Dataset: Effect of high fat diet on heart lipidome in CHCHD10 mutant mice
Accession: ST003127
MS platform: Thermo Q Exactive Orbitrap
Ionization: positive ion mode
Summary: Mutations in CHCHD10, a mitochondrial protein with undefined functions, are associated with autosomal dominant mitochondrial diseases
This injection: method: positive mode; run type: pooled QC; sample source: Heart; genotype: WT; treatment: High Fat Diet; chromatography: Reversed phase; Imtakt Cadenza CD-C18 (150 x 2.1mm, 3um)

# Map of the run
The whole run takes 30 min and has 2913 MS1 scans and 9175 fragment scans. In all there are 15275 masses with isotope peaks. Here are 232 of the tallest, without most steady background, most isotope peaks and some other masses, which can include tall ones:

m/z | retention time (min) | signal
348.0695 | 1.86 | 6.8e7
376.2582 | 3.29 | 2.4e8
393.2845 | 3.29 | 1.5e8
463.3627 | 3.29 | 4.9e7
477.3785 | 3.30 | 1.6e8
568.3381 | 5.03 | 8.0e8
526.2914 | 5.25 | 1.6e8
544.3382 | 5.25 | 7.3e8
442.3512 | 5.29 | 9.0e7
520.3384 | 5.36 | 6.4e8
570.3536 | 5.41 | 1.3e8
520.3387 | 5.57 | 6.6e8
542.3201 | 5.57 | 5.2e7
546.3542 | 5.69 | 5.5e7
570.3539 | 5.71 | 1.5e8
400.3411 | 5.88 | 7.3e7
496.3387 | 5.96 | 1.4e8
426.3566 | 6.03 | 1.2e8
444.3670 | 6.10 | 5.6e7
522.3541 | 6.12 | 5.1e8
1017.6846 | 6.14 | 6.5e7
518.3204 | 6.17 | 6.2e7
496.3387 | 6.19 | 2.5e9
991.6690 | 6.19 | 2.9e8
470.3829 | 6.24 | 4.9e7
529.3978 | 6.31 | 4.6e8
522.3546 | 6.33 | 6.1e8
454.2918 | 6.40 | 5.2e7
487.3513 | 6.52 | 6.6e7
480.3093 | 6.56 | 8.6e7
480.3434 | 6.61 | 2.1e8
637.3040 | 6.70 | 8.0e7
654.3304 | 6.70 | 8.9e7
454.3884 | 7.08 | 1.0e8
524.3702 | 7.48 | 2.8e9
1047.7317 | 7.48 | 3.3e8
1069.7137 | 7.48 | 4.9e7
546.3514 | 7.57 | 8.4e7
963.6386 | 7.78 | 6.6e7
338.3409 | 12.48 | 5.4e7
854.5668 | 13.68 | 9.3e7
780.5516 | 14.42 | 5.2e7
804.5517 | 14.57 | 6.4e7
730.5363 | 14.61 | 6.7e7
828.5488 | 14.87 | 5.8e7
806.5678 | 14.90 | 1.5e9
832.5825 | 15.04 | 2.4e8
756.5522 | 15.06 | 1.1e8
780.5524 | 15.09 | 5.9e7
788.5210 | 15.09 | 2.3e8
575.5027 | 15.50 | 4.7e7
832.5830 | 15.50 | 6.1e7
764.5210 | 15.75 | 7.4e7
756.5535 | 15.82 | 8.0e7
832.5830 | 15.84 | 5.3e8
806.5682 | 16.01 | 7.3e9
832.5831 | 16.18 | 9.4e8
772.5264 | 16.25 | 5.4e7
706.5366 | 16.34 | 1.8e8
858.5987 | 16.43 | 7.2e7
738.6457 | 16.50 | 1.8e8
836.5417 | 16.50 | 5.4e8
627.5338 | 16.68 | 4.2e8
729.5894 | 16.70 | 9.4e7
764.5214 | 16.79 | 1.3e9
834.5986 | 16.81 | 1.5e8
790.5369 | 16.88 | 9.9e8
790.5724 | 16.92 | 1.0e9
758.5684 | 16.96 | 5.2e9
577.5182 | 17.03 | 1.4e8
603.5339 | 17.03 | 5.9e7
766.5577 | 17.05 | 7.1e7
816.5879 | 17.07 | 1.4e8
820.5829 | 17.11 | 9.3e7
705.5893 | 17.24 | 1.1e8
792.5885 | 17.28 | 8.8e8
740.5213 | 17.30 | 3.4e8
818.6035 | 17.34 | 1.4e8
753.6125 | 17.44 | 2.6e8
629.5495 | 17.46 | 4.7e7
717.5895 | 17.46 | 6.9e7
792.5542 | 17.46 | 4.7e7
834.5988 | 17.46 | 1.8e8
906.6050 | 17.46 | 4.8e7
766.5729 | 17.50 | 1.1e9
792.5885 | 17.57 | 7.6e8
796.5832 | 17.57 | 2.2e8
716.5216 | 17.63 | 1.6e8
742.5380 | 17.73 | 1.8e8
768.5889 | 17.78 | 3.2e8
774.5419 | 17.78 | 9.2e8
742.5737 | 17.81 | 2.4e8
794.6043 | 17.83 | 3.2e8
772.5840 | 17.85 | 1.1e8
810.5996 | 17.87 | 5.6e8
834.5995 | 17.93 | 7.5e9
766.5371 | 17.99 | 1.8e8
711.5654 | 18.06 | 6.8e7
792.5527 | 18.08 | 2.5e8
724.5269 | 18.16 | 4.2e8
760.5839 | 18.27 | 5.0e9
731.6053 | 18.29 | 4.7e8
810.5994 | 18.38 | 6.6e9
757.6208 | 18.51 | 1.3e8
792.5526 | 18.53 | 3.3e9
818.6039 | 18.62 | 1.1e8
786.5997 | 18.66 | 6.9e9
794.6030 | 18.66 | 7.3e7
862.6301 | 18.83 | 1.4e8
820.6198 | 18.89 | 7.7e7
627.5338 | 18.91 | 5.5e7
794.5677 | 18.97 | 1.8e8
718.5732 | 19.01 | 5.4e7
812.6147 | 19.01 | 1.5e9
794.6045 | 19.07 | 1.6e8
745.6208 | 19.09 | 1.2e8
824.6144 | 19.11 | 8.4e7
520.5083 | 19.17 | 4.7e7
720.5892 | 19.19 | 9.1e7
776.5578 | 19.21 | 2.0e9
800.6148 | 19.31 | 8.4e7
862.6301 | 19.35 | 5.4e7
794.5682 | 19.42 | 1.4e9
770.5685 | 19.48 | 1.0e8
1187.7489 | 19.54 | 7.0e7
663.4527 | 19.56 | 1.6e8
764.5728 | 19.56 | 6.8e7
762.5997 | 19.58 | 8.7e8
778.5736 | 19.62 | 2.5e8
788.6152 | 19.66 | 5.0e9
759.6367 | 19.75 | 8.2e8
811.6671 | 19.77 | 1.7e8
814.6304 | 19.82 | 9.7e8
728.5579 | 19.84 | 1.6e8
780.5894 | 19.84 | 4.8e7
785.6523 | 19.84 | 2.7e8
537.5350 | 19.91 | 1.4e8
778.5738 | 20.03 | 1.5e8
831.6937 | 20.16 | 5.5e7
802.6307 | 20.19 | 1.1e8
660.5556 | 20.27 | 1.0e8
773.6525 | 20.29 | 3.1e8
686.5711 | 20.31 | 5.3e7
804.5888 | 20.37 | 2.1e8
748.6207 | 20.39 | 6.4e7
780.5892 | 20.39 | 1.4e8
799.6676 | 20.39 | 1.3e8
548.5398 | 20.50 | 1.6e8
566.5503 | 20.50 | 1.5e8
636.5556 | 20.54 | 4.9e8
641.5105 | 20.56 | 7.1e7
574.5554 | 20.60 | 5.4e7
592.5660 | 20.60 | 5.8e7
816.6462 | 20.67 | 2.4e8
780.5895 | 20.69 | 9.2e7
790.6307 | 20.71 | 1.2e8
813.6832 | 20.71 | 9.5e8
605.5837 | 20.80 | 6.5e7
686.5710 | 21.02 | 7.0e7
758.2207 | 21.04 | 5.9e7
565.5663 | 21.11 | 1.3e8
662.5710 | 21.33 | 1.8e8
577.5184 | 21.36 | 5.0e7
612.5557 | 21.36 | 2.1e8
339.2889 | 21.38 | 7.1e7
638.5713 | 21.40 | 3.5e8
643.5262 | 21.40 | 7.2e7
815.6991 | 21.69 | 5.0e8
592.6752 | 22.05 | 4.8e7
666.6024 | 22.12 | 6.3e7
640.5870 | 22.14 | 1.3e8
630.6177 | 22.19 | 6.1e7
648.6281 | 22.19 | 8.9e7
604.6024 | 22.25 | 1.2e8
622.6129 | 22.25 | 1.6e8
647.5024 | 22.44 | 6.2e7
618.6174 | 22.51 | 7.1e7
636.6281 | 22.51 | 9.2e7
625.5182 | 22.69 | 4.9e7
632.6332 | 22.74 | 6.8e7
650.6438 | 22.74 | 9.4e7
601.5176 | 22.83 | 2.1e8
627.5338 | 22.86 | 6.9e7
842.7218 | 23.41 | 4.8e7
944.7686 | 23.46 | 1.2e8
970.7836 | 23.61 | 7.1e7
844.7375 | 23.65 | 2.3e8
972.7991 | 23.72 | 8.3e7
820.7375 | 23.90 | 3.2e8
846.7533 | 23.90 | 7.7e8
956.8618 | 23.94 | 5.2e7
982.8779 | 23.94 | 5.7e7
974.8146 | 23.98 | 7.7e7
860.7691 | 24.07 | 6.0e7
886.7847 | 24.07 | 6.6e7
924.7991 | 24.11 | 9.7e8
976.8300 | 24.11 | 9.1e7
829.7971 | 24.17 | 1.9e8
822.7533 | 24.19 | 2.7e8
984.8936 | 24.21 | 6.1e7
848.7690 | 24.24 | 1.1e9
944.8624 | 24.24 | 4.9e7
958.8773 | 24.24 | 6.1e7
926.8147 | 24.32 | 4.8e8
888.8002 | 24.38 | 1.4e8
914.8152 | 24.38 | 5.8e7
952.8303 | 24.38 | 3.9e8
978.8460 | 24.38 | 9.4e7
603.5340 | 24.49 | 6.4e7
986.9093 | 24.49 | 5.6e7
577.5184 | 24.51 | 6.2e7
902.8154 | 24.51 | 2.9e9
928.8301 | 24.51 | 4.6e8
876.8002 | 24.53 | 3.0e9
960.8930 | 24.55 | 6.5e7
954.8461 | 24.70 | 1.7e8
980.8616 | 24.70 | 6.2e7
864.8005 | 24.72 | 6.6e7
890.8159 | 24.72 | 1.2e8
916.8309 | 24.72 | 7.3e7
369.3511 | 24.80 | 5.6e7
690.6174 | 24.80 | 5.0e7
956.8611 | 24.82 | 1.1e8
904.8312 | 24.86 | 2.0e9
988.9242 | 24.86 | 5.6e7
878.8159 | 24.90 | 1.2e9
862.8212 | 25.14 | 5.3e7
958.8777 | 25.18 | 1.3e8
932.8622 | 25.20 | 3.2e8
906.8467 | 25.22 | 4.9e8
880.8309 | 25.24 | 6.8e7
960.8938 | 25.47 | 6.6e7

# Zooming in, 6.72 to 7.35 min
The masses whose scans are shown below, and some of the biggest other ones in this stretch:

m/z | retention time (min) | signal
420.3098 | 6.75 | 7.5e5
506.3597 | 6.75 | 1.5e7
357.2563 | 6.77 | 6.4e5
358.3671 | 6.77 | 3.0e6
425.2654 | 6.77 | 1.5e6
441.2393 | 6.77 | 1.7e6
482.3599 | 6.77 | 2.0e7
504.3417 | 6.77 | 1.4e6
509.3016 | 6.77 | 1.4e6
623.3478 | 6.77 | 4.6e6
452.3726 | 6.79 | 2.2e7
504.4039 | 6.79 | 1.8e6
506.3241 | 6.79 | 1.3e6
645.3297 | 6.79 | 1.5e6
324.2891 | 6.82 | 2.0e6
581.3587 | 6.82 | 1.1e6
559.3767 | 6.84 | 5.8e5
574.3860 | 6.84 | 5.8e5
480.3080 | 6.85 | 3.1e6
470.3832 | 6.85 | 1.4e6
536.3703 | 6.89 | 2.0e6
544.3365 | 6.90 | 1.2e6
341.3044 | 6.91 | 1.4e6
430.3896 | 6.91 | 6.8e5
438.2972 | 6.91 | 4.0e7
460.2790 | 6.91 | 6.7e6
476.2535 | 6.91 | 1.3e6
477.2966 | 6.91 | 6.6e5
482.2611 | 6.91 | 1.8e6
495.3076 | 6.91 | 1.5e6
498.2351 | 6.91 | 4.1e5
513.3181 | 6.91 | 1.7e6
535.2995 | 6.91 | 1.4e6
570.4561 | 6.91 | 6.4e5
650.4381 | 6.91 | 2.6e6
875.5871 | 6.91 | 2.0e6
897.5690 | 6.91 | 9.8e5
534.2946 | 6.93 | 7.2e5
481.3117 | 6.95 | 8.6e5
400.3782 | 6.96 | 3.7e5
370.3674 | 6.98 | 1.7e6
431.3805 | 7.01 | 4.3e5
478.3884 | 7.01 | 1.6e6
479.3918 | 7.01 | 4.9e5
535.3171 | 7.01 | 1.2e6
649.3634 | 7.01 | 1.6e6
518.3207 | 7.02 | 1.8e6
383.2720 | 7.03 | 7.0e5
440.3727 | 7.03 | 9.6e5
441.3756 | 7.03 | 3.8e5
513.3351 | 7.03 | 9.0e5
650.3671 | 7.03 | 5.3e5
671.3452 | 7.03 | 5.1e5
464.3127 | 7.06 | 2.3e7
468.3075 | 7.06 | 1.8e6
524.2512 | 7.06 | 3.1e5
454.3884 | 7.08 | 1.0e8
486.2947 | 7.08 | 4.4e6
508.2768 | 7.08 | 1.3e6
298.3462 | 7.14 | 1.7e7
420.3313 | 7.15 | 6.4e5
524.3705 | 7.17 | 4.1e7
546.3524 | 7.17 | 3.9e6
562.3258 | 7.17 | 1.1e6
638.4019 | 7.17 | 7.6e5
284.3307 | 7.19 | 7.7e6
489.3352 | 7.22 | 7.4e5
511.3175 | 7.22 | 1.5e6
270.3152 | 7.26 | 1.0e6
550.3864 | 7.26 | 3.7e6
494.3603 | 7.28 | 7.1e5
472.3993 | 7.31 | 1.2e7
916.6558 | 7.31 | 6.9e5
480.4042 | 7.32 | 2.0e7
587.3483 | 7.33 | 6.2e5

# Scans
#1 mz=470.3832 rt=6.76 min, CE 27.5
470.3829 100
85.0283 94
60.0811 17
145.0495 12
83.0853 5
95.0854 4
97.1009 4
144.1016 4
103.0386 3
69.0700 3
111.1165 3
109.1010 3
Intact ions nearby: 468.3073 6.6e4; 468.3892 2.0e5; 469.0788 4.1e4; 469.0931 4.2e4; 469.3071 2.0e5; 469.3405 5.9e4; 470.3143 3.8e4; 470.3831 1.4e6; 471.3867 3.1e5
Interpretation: Fragments are those of a acylcarnitine. Mass fits CAR 20:1;O, C27H51NO5, as [M+H]+. The places of the oxygens and of any double bond are not determined.
Peaks: 60.0811 C3H10N+; 83.0853 C6H11+; 85.0283 C4H5O2+; 145.0495 C6H9O4+; 470.3829 precursor

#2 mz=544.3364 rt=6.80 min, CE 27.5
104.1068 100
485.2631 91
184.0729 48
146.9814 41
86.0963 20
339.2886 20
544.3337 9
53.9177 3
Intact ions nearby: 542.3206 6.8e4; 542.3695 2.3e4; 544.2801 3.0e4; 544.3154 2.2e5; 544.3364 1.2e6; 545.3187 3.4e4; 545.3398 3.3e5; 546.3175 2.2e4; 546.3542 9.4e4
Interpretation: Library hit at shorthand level: LPC 18:1 | C26H52NO7P | [M+Na]+. The chain is known only by its carbons and double bonds. Belongs to lysophosphatidylcholine.
Peaks: 86.0963 C5H12N+; 104.1068 C5H14NO+; 146.9814 C2H5NaO4P+; 339.2886 C21H39O3+; 485.2631 C23H43NaO7P+ loss of C3H9N; 544.3337 precursor

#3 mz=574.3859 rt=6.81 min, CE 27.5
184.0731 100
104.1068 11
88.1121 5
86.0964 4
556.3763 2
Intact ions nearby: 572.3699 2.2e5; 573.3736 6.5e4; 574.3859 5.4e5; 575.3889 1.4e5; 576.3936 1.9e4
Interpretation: [M+H]+ of LPC 22:3, C30H56NO7P (rule-based lipid annotation).
Peaks: 88.1121 C5H14N+; 104.1068 C5H14NO+

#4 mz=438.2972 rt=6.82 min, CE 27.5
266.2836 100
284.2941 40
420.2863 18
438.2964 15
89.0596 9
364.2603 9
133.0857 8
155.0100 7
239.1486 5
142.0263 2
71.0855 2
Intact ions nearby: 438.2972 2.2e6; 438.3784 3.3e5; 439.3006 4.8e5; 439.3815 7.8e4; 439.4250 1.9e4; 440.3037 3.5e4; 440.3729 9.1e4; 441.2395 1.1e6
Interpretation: Lipid LPE O-16:1 (C21H44NO6P, [M+H]+), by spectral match. Belongs to ether lysophosphatidylethanolamine.
Peaks: 142.0263 C2H9NO4P+; 155.0100 C3H8O5P+; 266.2836 C18H36N+; 284.2941 C18H38NO+; 364.2603 C18H39NO4P+ loss of C3H6O2; 420.2863 C21H43NO5P+ loss of H2O; 438.2964 precursor

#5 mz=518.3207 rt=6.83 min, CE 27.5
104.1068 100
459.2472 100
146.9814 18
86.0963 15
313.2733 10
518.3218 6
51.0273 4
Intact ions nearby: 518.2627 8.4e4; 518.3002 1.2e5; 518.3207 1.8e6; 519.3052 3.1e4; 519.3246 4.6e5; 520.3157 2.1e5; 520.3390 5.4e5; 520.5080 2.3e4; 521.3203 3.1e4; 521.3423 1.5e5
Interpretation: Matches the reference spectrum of LPC 16:0: C24H50NO7P, ion [M+Na]+. Compound class: lysophosphatidylcholine.
Peaks: 86.0963 C5H12N+; 104.1068 C5H14NO+; 146.9814 C2H5NaO4P+; 313.2733 C19H37O3+; 459.2472 C21H41NaO7P+ loss of C3H9N; 518.3218 precursor

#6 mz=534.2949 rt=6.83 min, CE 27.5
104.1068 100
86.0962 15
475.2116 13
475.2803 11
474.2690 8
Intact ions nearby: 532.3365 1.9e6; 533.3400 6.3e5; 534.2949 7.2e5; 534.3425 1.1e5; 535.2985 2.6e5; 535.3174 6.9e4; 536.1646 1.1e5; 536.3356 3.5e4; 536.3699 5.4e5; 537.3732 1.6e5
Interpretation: Likely the lipid LPC 16:0 (C24H50NO7P, [M+K]+). A better scan would help confirm this.
Peaks: 86.0962 C5H12N+; 104.1068 C5H14NO+

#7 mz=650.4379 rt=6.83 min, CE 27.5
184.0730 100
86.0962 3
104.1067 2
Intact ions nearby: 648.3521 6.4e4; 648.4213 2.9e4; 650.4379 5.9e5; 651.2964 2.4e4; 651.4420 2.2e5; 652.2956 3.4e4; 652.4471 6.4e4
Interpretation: The ion is C33H65NO9P+. Likely class: Glycerophospholipids.

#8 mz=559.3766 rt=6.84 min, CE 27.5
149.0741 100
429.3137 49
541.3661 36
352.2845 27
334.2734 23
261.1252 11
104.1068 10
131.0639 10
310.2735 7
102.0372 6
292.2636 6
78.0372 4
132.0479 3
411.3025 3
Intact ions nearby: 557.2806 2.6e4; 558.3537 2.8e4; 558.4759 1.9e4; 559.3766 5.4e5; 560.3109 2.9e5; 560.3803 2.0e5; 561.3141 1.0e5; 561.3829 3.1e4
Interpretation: Ion C29H55N2O6S+; neutral C29H54N2O6S, RDBE 4; structure open.
Peaks: 102.0372 C4H8NS+; 104.1068 C5H14NO+; 131.0639 C5H11N2S+; 149.0741 C5H13N2OS+; 292.2636 C19H34NO+; 310.2735 C19H36NO2+; 334.2734 C21H36NO2+; 352.2845 C21H38NO3+; 429.3137 C23H45N2O3S+; 541.3661 C29H53N2O5S+ loss of H2O

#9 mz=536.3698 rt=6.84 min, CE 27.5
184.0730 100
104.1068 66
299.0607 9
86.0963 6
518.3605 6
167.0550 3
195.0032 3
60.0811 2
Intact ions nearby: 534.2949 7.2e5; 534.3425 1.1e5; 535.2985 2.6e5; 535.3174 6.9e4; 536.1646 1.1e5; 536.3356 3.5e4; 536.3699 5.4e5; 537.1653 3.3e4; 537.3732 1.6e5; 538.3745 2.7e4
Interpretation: [M+H]+ of LPC 19:1, C27H54NO7P (rule-based lipid annotation).
Peaks: 86.0963 C5H12N+; 104.1068 C5H14NO+; 518.3605 C27H53NO6P+ loss of H2O

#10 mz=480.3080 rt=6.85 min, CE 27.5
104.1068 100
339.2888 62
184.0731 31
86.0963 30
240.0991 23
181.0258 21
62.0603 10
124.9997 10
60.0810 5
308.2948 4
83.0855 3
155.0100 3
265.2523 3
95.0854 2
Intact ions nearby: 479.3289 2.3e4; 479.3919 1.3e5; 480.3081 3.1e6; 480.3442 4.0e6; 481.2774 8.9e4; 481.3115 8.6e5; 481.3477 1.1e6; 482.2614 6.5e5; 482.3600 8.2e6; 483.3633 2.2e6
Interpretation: The ion is C23H47NO7P+. Likely class: Glycerophospholipids.
Peaks: 60.0810 C3H10N+; 62.0603 C2H8NO+; 86.0963 C5H12N+; 104.1068 C5H14NO+; 124.9997 C2H6O4P+; 181.0258 C5H10O5P+; 240.0991 C8H19NO5P+; 339.2888 C21H39O3+

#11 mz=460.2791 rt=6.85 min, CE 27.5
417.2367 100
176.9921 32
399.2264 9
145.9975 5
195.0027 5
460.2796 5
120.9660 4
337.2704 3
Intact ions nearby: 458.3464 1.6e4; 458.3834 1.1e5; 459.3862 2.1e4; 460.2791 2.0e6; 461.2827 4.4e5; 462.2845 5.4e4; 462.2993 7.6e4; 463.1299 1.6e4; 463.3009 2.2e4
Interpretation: Elutes with scan 4, and together they fit one molecule, C21H44NO6P, as [M+H]+ there and [M+Na]+ here. That would make the ion C21H44NNaO6P+.
Peaks: 145.9975 C2H6NNaO3P+; 176.9921 C3H7NaO5P+; 195.0027 C3H9NaO6P+; 399.2264 C19H37NaO5P+ loss of C2H7NO; 417.2367 C19H39NaO6P+ loss of C2H5N; 460.2796 precursor

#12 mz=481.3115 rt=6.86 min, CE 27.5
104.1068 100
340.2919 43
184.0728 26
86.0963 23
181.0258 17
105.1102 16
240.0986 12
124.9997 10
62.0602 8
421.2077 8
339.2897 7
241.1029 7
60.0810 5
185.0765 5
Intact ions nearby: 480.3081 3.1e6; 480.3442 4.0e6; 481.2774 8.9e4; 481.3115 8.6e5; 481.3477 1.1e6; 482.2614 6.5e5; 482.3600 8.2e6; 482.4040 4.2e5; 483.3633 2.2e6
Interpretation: The ion is C23H47NO7P+. Likely class: Glycerophospholipids. The selected precursor is its M+1 isotope peak. The spectrum may be mixed.

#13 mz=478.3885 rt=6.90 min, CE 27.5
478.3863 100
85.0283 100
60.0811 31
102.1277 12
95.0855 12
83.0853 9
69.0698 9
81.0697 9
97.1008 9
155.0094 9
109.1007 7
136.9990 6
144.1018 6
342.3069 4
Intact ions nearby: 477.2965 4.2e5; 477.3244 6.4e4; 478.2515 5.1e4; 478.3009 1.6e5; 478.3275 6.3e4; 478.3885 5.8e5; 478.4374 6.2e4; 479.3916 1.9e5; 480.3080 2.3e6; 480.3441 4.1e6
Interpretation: The ion is C29H52NO4+. Likely class: Fatty Acyls.
Peaks: 60.0811 C3H10N+; 69.0698 C5H9+; 81.0697 C6H9+; 83.0853 C6H11+; 85.0283 C4H5O2+; 95.0855 C7H11+; 97.1008 C7H13+; 102.1277 C6H16N+; 109.1007 C8H13+; 144.1018 C7H14NO2+; 478.3863 precursor

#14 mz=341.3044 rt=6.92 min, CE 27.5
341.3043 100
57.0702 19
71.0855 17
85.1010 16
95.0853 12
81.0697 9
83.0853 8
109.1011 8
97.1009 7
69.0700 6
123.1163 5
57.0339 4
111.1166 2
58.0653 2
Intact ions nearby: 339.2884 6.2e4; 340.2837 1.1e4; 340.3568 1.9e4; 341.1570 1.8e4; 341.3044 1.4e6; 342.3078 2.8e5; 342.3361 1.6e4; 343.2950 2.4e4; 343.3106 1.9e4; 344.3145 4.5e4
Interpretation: The ion is C21H41O3+. Likely class: Glycerolipids.
Peaks: 57.0339 C3H5O+; 57.0702 C4H9+; 69.0700 C5H9+; 71.0855 C5H11+; 81.0697 C6H9+; 83.0853 C6H11+; 85.1010 C6H13+; 95.0853 C7H11+; 97.1009 C7H13+; 109.1011 C8H13+; 111.1166 C8H15+; 123.1163 C9H15+; 341.3043 precursor

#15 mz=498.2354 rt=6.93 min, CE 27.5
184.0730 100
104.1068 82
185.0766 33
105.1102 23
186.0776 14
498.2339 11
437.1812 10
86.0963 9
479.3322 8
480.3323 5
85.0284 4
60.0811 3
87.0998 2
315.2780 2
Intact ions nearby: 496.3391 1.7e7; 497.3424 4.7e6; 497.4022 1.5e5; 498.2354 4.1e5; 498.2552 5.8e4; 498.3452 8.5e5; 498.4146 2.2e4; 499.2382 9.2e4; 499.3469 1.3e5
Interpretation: The ion is C21H43KNNaO6P+. This ion alone may not settle the call.
Peaks: 86.0963 C5H12N+; 104.1068 C5H14NO+; 437.1812 C19H36KNaO5P+ loss of C2H7NO; 498.2339 precursor

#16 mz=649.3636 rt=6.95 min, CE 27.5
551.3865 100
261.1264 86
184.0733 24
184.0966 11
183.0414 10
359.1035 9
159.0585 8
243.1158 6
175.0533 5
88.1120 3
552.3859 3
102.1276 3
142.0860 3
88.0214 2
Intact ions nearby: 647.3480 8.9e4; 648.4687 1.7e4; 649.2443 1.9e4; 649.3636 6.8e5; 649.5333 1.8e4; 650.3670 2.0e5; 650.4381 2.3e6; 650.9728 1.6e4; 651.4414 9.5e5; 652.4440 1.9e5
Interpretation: C31H58N2O8PS+; most likely C31H57N2O8PS as [M+H]+. No structure assigned. Likely class: Carboxylic acids and derivatives.
Structure candidates for C31H57N2O8PS [M+H]+, most likely first: CCCCCC=CCC=CCCCCCCCCCC(=O)SCCNC(=O)CCNC(=O)C(O)C(C)(C)COP(=O)(O)O (in silico): 21%; something else: 79%
Peaks: 159.0585 C6H11N2OS+; 183.0414 C5H12O5P+; 184.0966 C9H14NO3+; 359.1035 C11H24N2O7PS+; 551.3865 C31H55N2O4S+ loss of H3PO4

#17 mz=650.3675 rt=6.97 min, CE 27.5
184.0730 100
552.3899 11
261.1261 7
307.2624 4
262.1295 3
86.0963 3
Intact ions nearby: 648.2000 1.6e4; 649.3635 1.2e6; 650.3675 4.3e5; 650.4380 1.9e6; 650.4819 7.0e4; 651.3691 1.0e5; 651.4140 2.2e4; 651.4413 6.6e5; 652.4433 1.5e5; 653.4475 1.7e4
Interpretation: C31H58N2O8PS+; most likely C31H57N2O8PS as [M+H]+. No structure assigned. Likely class: Carboxylic acids and derivatives. The selected precursor is its M+1 isotope peak. The spectrum may be mixed.

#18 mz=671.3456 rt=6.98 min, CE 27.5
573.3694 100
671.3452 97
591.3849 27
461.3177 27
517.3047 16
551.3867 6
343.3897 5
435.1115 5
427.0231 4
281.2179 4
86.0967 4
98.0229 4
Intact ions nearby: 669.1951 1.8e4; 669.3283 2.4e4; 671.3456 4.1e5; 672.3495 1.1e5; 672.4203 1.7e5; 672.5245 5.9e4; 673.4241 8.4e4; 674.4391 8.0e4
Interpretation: Appears at about the same time as scan 16, and the two masses fit one molecule, C31H57N2O8PS, as [M+H]+ there and [M+Na]+ here. That would make the ion C31H57N2NaO8PS+.
Peaks: 551.3867 C29H56N2NaO4S+; 573.3694 C31H54N2NaO4S+ loss of H3PO4; 671.3452 precursor

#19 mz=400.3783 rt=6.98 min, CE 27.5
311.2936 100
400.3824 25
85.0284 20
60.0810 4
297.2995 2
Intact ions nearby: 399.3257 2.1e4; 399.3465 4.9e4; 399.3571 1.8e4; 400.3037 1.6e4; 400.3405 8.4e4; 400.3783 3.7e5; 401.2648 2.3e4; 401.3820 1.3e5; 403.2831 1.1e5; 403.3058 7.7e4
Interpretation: C24H50NO3+; most likely C24H50NO3 as [M]+. No structure assigned.
Structure candidates for C24H50NO3 [M]+, most likely first: 2-hydroxyethyl-dimethyl-(2-octadecanoyloxyethyl)azanium, CCCCCCCCCCCCCCCCCC(=O)OCC[N+](C)(C)CCO: 49%; something else: 51%
Peaks: 85.0284 C4H5O2+; 311.2936 C20H39O2+ loss of C4H11NO; 400.3824 precursor

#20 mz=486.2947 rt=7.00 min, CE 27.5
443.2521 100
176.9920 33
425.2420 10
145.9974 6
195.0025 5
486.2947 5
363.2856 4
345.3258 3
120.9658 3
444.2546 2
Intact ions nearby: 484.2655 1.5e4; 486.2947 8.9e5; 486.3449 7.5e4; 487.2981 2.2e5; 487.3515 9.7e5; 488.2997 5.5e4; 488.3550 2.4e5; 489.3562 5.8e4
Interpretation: Lipid LPE O-18:2 (C23H46NO6P, [M+Na]+); chains and positions are not fixed.
Peaks: 145.9974 C2H6NNaO3P+; 176.9920 C3H7NaO5P+; 195.0025 C3H9NaO6P+; 425.2420 C21H39NaO5P+ loss of C2H7NO; 443.2521 C21H41NaO6P+ loss of C2H5N; 486.2947 precursor

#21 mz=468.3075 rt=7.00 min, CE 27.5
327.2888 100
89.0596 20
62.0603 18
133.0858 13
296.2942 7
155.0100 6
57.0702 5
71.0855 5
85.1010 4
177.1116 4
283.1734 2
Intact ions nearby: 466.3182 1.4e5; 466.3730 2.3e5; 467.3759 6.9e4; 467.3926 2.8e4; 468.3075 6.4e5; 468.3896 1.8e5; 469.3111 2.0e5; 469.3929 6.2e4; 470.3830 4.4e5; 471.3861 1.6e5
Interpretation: [M+H]+ of LPE 17:0, C22H46NO7P (rule-based lipid annotation).
Peaks: 57.0702 C4H9+; 62.0603 C2H8NO+; 71.0855 C5H11+; 85.1010 C6H13+; 89.0596 C4H9O2+; 133.0858 C6H13O3+; 155.0100 C3H8O5P+; 296.2942 C19H38NO+; 327.2888 C20H39O3+

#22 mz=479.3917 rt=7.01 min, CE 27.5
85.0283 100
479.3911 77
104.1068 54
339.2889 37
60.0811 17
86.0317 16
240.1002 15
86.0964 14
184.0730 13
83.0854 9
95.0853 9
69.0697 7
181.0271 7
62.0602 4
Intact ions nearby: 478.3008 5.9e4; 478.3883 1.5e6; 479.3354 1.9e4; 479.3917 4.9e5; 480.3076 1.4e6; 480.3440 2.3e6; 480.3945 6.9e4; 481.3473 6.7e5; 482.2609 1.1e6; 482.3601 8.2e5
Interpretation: The ion is C29H52NO4+. Likely class: Fatty Acyls. The selected precursor is its M+1 isotope peak.

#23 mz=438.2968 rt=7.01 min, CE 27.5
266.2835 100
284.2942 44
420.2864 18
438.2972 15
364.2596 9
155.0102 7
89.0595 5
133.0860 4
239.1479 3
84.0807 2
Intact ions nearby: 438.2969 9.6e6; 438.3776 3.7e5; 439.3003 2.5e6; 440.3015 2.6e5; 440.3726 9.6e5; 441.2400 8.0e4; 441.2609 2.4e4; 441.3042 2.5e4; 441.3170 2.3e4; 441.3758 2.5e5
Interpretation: Lipid LPE O-16:1 (C21H44NO6P, [M+H]+), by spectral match. Double-bond position and branching are not determined. Compound class: ether lysophosphatidylethanolamine.
Peaks: 84.0807 C5H10N+; 155.0102 C3H8O5P+; 266.2835 C18H36N+; 284.2942 C18H38NO+; 364.2596 C18H39NO4P+ loss of C3H6O2; 420.2864 C21H43NO5P+ loss of H2O; 438.2972 precursor

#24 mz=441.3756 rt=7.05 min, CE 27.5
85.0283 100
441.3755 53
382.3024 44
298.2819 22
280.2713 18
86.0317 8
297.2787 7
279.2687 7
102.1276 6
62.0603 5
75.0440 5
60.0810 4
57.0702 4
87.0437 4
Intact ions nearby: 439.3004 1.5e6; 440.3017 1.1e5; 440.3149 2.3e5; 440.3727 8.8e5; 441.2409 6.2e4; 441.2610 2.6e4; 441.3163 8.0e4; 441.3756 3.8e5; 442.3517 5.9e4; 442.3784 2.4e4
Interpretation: Best ion formula, uncertain: C26H50NO4+. Likely class: Fatty Acyls. The selected precursor is its M+1 isotope peak.

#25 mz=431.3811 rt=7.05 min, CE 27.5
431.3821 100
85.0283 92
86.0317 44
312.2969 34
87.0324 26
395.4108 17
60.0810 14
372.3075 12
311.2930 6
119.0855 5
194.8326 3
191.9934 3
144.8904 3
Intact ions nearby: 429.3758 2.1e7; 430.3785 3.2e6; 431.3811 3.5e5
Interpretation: Losses from the precursor: C3H9N to 372.3075. By mass alone: 119.0855 C9H11+, 85.0283 C4H5O2+, 60.0810 C3H10N+. Commonly read as 85.0283 (the acylcarnitine marker), though other structures fit.

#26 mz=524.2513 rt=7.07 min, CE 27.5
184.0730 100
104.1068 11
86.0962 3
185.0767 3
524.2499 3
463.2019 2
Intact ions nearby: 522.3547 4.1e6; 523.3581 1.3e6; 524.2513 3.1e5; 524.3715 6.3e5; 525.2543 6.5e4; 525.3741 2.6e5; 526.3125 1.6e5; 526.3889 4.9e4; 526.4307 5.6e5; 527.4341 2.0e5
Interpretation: Best ion formula, uncertain: C23H45KNNaO6P+. This ion alone may not settle the call. The spectrum may be mixed.
Peaks: 104.1068 C5H14NO+; 524.2499 precursor

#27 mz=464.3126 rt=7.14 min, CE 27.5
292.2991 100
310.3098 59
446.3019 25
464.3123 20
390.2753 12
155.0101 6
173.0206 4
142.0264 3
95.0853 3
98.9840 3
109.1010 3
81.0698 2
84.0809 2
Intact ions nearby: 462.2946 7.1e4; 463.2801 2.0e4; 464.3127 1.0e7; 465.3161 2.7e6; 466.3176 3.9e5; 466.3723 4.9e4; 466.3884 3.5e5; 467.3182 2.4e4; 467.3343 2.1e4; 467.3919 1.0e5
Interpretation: Appears at about the same time as scan 20, and together they fit one molecule, C23H46NO6P, as [M+Na]+ there and [M+H]+ here. That would make the ion C23H47NO6P+.
Structure candidates for C23H46NO6P [M+H]+, most likely first: CCCCCC=CCC=CCCCCCCCCNCCOP(=O)(O)OCC(O)CO (in silico): 13%; something else: 87%
Peaks: 155.0101 C3H8O5P+; 292.2991 C20H38N+; 310.3098 C20H40NO+; 390.2753 C20H41NO4P+ loss of C3H6O2; 446.3019 C23H45NO5P+ loss of H2O; 464.3123 precursor

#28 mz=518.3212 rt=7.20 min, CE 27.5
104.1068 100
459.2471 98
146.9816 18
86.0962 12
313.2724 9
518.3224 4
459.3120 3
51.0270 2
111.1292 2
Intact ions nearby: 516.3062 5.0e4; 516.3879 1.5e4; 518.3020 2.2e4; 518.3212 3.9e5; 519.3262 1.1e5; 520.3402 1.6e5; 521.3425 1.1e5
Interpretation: C24H50NO7P, seen as [M+Na]+: LPC 16:0. (lysophosphatidylcholine).
Peaks: 86.0962 C5H12N+; 104.1068 C5H14NO+; 146.9816 C2H5NaO4P+; 313.2724 C19H37O3+; 459.2471 C21H41NaO7P+ loss of C3H9N; 518.3224 precursor

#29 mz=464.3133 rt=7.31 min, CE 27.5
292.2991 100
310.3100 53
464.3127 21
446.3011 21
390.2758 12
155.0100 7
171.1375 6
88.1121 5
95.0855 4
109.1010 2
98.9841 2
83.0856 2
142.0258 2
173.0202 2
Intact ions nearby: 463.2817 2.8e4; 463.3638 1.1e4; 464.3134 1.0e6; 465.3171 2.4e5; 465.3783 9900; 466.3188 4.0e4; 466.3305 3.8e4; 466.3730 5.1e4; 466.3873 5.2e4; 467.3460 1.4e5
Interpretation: This mass peaks at the same time as that of scan 20, and the two masses fit one molecule, C23H46NO6P, as [M+Na]+ there and [M+H]+ here. So this ion is probably C23H47NO6P+.
Structure candidates for C23H46NO6P [M+H]+, most likely first: CCCCCC=CCC=CCCCCCCCCNCCOP(=O)(O)OCC(O)CO (in silico): 13%; something else: 87%
Peaks: 88.1121 C5H14N+; 155.0100 C3H8O5P+; 171.1375 C10H19O2+; 292.2991 C20H38N+; 310.3100 C20H40NO+; 390.2758 C20H41NO4P+ loss of C3H6O2; 446.3011 C23H45NO5P+ loss of H2O; 464.3127 precursor

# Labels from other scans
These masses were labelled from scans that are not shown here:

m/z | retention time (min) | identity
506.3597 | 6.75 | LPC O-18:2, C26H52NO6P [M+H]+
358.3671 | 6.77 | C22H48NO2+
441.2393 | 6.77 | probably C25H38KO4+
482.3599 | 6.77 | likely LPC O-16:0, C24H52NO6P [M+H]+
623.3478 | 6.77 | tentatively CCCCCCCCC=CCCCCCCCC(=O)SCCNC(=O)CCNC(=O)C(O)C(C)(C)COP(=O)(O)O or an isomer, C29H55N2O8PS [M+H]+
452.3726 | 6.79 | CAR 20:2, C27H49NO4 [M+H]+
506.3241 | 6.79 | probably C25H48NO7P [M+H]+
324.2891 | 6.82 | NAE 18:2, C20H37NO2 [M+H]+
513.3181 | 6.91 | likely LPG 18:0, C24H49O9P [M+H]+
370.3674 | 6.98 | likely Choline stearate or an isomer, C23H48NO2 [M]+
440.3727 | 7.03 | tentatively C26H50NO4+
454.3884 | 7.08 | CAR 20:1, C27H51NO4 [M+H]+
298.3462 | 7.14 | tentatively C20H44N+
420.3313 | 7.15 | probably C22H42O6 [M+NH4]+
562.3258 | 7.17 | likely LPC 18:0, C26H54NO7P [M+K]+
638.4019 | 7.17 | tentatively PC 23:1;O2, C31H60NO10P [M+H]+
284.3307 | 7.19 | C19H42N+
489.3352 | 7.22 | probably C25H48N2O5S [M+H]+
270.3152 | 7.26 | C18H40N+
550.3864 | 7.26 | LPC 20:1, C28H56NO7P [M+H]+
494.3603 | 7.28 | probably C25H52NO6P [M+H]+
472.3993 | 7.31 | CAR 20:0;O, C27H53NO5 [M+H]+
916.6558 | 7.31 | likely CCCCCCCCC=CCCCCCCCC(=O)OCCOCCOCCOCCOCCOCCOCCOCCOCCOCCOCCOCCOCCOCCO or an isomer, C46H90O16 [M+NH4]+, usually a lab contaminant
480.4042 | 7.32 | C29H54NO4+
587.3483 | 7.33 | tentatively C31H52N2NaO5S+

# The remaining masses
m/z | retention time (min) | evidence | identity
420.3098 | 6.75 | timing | probably [M+NH4]+ of the molecule that gives 441.2393 (C25H38O4)
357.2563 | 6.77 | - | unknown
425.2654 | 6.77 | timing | probably [M+Na]+ of the molecule that gives 441.2393 (C25H38O4)
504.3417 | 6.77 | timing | probably [M+Na]+ of the molecule that gives 482.3599 (likely LPC O-16:0)
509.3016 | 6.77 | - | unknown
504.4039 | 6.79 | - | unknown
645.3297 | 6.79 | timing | probably [M+Na]+ of the molecule that gives 623.3478 (C29H55N2O8PS)
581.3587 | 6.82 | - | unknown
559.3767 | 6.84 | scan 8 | C29H55N2O6S+
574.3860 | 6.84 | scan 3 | LPC 22:3, C30H56NO7P [M+H]+
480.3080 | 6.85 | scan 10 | C23H47NO7P+
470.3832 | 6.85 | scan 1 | CAR 20:1;O, C27H51NO5 [M+H]+
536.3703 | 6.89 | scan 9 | LPC 19:1, C27H54NO7P [M+H]+
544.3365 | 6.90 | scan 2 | putatively LPC 18:1, C26H52NO7P [M+Na]+
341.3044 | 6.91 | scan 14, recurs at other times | C21H41O3+ (perhaps background, or a peak's tail)
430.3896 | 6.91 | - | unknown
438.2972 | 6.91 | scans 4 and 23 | putatively LPE O-16:1, C21H44NO6P [M+H]+
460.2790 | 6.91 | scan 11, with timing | probably [M+Na]+ of the molecule that gives 438.2972 (putatively LPE O-16:1)
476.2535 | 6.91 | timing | probably [M+K]+ of the molecule that gives 438.2972 (putatively LPE O-16:1)
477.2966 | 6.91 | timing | probably [M+H-2H2O]+ of the molecule that gives 513.3181 (likely LPG 18:0)
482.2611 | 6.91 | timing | probably [M+2Na-H]+ of the molecule that gives 438.2972 (putatively LPE O-16:1)
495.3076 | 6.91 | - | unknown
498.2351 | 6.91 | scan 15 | probably C21H43KNNaO6P+
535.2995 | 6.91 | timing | probably [M+Na]+ of the molecule that gives 513.3181 (likely LPG 18:0)
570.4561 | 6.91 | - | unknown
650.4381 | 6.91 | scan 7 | C33H65NO9P+
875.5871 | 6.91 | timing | probably [2M+H]+ of the molecule that gives 438.2972 (putatively LPE O-16:1)
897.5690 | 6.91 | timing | probably [2M+Na]+ of the molecule that gives 438.2972 (putatively LPE O-16:1)
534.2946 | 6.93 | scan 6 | likely LPC 16:0, C24H50NO7P [M+K]+
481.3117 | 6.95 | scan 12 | perhaps an isotope peak of C23H47NO7P+
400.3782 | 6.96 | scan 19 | probably C24H50NO3 [M]+
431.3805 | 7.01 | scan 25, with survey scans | probably an isotope peak of 428.3729
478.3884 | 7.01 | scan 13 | C29H52NO4+
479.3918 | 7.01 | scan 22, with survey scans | probably an isotope peak of 478.3884
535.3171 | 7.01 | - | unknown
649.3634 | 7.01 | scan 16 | probably C31H57N2O8PS [M+H]+
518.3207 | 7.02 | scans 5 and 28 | putatively LPC 16:0, C24H50NO7P [M+Na]+
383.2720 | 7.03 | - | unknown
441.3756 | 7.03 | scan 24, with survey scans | probably an isotope peak of 440.3727
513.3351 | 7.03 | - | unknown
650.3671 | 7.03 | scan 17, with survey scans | probably an isotope peak of 649.3634
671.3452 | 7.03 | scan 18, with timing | probably [M+Na]+ of the molecule that gives 649.3634 (C31H57N2O8PS)
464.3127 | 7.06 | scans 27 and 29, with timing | probably [M+H]+ of the molecule that gives 486.2947 (LPE O-18:2)
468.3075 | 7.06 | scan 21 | LPE 17:0, C22H46NO7P [M+H]+
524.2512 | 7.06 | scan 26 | tentatively C23H45KNNaO6P+ (the spectrum may be mixed)
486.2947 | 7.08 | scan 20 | LPE O-18:2, C23H46NO6P [M+Na]+
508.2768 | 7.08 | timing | probably [M+2Na-H]+ of the molecule that gives 486.2947 (LPE O-18:2)
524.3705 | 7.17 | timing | probably [M+H]+ of the molecule that gives 562.3258 (likely LPC 18:0)
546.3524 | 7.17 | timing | probably [M+Na]+ of the molecule that gives 562.3258 (likely LPC 18:0)
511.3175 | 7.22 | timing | probably [M+Na]+ of the molecule that gives 489.3352 (C25H48N2O5S)

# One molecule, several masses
- At 6.77 min, 2 masses probably come from one molecule, likely LPC O-16:0 (C24H52NO6P): 482.3599 [M+H]+ and 504.3417 [M+Na]+.
- At 6.77 min, 2 masses probably come from one molecule, tentatively CCCCCCCCC=CCCCCCCCC(=O)SCCNC(=O)CCNC(=O)C(O)C(C)(C)COP(=O)(O)O or an isomer (C29H55N2O8PS): 623.3478 [M+H]+ and 645.3297 [M+Na]+.
- At 6.77 min, 3 masses probably come from one molecule, C25H38O4: 441.2393 [M+K]+, 425.2654 [M+Na]+ and 420.3098 [M+NH4]+.
- At 6.91 min, 6 masses probably come from one molecule, putatively LPE O-16:1 (C21H44NO6P): 438.2972 [M+H]+, 460.2790 [M+Na]+, 476.2535 [M+K]+, 482.2611 [M+2Na-H]+, 875.5871 [2M+H]+ and 897.5690 [2M+Na]+.
- At 6.91 min, 3 masses probably come from one molecule, likely LPG 18:0 (C24H49O9P): 513.3181 [M+H]+, 535.2995 [M+Na]+ and 477.2966 [M+H-2H2O]+.
- At 7.01 min, 2 masses probably come from one molecule, C31H57N2O8PS: 649.3634 [M+H]+ and 671.3452 [M+Na]+.
- At 7.08 min, 3 masses probably come from one molecule, LPE O-18:2 (C23H46NO6P): 486.2947 [M+Na]+, 464.3127 [M+H]+ and 508.2768 [M+2Na-H]+.
- At 7.17 min, 3 masses probably come from one molecule, likely LPC 18:0 (C26H54NO7P): 562.3258 [M+K]+, 524.3705 [M+H]+ and 546.3524 [M+Na]+.
- At 7.22 min, 2 masses probably come from one molecule, C25H48N2O5S: 489.3352 [M+H]+ and 511.3175 [M+Na]+.